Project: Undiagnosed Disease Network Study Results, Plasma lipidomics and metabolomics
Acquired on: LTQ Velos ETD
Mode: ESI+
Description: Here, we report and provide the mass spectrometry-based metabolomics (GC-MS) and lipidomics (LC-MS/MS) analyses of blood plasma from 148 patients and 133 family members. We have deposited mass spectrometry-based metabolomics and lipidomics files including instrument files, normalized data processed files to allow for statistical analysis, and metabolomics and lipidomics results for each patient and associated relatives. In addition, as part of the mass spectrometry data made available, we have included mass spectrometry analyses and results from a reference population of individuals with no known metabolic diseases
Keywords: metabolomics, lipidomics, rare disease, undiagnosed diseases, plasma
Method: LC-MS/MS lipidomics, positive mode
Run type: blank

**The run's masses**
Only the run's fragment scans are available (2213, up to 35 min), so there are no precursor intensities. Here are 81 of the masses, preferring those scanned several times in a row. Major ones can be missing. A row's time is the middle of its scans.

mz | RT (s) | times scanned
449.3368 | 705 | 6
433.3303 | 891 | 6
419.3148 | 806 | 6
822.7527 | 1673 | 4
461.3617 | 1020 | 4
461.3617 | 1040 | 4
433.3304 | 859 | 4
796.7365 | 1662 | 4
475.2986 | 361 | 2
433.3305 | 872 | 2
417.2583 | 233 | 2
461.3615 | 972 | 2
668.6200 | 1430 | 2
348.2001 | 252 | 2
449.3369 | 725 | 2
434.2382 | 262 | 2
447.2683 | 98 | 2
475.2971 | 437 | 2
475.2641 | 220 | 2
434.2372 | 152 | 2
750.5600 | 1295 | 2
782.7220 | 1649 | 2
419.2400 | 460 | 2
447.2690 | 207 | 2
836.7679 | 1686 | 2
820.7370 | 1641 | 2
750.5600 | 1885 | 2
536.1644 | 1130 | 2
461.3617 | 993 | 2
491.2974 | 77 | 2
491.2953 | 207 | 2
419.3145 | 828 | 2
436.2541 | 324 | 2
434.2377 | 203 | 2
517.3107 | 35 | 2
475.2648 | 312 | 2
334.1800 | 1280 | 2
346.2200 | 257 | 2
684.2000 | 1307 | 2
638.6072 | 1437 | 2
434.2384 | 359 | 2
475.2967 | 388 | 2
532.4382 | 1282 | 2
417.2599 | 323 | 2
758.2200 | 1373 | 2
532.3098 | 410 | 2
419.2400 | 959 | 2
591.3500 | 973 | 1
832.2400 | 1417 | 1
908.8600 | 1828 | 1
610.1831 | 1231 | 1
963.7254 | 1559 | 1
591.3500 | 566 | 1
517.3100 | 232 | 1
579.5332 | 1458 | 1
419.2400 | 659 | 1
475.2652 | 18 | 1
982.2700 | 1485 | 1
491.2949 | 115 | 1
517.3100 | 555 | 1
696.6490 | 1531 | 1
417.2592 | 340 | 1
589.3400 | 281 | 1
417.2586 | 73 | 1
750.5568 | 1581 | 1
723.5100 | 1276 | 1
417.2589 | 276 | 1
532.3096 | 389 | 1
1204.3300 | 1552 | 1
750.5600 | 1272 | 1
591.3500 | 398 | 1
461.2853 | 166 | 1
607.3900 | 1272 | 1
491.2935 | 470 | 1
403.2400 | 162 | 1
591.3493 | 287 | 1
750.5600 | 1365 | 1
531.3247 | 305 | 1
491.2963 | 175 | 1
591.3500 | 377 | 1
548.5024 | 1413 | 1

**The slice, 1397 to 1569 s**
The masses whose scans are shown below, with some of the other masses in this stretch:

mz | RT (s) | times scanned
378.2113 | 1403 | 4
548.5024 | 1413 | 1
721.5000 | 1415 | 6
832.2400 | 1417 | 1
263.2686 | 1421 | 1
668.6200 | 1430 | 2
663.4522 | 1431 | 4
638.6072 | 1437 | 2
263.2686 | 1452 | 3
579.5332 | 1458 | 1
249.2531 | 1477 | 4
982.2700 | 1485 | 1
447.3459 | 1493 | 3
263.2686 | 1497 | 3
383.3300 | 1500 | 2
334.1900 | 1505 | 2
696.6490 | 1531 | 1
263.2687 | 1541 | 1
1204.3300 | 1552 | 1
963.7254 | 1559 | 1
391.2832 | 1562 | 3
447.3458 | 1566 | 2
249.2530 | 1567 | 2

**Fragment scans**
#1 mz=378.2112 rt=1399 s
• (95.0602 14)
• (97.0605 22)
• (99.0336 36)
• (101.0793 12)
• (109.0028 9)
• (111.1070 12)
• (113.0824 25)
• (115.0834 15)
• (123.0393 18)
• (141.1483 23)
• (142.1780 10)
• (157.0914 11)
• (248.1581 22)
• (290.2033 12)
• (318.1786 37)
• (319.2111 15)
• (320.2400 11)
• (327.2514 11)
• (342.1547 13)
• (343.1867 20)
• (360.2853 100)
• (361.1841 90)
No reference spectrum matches. No formula scored well. Precursor loses NH3 to 361.1841. Low-mass fragments fit 95.0602 C5H7N2+.

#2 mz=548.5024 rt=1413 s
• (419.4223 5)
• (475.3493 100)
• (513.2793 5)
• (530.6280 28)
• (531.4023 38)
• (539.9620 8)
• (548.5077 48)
Tentative composition C35H66NO3+. A better scan would help confirm this. Some main peaks are unassigned, so the spectrum may be mixed.

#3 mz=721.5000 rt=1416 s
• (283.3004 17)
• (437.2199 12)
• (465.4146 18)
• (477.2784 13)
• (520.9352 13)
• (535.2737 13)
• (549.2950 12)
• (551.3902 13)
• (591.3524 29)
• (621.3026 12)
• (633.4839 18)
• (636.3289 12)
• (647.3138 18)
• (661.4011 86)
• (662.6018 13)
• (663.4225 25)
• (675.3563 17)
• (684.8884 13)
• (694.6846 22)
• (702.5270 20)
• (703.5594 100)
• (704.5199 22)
Tentative composition C38H74O10P+. A better scan would help confirm this.

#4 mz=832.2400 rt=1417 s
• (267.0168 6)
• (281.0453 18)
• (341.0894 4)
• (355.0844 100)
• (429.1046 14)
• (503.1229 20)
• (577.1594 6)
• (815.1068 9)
Likely siloxane background ion. A better scan would help confirm this. Confidence 0.93.

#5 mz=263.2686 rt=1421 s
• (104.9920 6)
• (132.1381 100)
Tentative composition C14H35N2O2+. Confidence 0.74.
Assigned peaks:
132.1381 C7H18NO+

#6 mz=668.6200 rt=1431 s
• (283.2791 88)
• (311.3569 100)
Tentative composition C41H82NO5+. A better scan would help confirm this.

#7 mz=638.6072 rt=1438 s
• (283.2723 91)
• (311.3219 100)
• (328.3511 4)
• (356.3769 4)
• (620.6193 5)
Tentative composition C40H80NO4+. A better scan would help confirm this. Some main peaks are unassigned, so the spectrum may be mixed.

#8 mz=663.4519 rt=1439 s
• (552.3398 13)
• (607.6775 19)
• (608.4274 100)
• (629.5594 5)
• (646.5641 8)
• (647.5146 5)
Composition C42H64O4P+; not identified further. A better scan would help confirm this.

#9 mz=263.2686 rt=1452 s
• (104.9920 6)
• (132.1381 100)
Tentative composition C14H35N2O2+. Confidence 0.74.
Assigned peaks:
132.1381 C7H18NO+

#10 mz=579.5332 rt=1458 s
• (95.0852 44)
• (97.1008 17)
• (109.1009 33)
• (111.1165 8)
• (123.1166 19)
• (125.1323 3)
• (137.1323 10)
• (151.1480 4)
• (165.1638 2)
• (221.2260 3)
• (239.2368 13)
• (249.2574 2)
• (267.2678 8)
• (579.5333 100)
Tentative composition C37H71O4+.
Assigned peaks:
579.5333 C37H71O4+ precursor
267.2678 C18H35O+
249.2574 C18H33+
239.2368 C16H31O+
221.2260 C16H29+
165.1638 C12H21+
151.1480 C11H19+
137.1323 C10H17+
125.1323 C9H17+
123.1166 C9H15+
111.1165 C8H15+
109.1009 C8H13+
97.1008 C7H13+
95.0852 C7H11+

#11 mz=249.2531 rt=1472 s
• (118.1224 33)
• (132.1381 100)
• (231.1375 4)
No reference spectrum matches. No formula scored well. Low-mass fragments fit 132.1381 C7H18NO+, 118.1224 C6H16NO+.

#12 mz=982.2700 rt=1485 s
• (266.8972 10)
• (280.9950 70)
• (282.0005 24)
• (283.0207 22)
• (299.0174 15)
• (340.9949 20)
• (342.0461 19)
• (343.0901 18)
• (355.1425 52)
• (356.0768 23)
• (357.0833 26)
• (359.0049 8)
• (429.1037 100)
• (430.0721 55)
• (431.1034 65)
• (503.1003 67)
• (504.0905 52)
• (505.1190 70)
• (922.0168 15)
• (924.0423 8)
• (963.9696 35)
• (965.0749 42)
Likely siloxane background ion. A better scan would help confirm this. Confidence 0.90.

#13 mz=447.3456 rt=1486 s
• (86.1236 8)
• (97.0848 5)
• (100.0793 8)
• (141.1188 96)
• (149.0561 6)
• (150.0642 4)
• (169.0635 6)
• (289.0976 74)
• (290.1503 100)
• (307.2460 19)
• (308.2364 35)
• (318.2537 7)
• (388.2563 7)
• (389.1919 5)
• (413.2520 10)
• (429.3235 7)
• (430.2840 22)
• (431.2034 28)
Tentative composition C28H47O4+. A better scan would help confirm this. Some main peaks are unassigned, so the spectrum may be mixed.

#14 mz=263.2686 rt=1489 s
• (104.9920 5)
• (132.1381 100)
Tentative composition C14H35N2O2+. Confidence 0.74.
Assigned peaks:
132.1381 C7H18NO+

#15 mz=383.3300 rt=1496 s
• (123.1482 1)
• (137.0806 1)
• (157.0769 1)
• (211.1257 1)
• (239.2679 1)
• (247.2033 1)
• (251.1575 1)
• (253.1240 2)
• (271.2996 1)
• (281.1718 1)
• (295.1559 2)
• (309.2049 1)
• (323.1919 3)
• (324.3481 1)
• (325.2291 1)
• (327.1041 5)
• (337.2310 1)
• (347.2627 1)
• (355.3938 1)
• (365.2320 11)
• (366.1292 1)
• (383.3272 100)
Tentative composition C27H43O+. A better scan would help confirm this.

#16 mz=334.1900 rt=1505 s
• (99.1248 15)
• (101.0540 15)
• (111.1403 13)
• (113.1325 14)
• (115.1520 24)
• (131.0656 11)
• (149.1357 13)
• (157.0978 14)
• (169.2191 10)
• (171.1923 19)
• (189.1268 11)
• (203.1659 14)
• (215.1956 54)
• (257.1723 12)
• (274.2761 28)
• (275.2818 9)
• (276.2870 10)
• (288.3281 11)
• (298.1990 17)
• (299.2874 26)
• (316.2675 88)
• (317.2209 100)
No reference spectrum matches. No formula scored well. Low-mass fragments fit 113.1325 C8H17+.

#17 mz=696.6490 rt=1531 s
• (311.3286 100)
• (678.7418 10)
Composition C43H86NO5+; not identified further. Confidence 0.92.
Assigned peaks:
311.3286 C21H43O+

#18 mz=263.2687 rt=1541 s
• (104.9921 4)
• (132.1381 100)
Tentative composition C14H35N2O2+. Confidence 0.74.
Assigned peaks:
132.1381 C7H18NO+

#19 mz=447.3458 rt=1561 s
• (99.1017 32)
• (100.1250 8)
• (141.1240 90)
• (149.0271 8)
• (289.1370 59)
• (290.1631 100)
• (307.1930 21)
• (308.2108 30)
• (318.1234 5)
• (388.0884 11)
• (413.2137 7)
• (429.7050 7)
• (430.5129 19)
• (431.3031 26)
Tentative composition C28H47O4+. Some main peaks are unassigned, so the spectrum may be mixed.

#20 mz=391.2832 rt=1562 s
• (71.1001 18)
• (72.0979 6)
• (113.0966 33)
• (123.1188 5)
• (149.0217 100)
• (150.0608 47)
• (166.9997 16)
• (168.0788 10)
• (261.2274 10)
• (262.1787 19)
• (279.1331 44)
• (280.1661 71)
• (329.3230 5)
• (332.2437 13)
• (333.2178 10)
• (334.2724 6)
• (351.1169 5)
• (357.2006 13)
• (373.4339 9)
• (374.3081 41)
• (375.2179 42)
C24H39O4+; most likely C24H38O4 as [M+H]+. No structure assigned. Some main peaks are unassigned, so the spectrum may be mixed.

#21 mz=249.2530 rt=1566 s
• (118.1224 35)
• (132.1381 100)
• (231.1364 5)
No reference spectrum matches. No formula scored well. Low-mass fragments fit 132.1381 C7H18NO+, 118.1224 C6H16NO+.

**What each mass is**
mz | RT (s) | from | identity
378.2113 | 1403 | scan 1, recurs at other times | unassigned (perhaps background, or a peak's tail)
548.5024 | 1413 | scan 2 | tentatively C35H66NO3+ (the spectrum may be mixed)
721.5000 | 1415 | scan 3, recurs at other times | tentatively C38H74O10P+ (perhaps background, or a peak's tail)
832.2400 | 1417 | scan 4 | probably a siloxane background ion
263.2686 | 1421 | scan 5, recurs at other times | tentatively C14H35N2O2+ (perhaps background, or a peak's tail)
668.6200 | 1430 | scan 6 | tentatively C41H82NO5+
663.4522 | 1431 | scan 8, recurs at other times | probably C42H64O4P+ (perhaps background, or a peak's tail)
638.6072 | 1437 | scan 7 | tentatively C40H80NO4+ (the spectrum may be mixed)
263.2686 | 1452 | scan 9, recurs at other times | tentatively C14H35N2O2+ (perhaps background, or a peak's tail)
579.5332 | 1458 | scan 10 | tentatively C37H71O4+
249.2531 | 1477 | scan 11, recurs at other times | unassigned (perhaps background, or a peak's tail)
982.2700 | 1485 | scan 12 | probably a siloxane background ion
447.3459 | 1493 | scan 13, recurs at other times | tentatively C28H47O4+ (the spectrum may be mixed) (perhaps background, or a peak's tail)
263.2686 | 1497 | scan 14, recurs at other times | tentatively C14H35N2O2+ (perhaps background, or a peak's tail)
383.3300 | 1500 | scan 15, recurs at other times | tentatively C27H43O+ (perhaps background, or a peak's tail)
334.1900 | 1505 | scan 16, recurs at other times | unassigned (perhaps background, or a peak's tail)
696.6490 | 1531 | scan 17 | C43H86NO5+
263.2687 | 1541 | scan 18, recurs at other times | tentatively C14H35N2O2+ (perhaps background, or a peak's tail)
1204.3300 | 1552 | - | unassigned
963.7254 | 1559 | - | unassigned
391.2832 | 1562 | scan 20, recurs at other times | probably C24H38O4 [M+H]+ (the spectrum may be mixed) (perhaps background, or a peak's tail)
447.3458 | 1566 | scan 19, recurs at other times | tentatively C28H47O4+ (the spectrum may be mixed) (perhaps background, or a peak's tail)
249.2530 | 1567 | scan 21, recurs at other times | unassigned (perhaps background, or a peak's tail)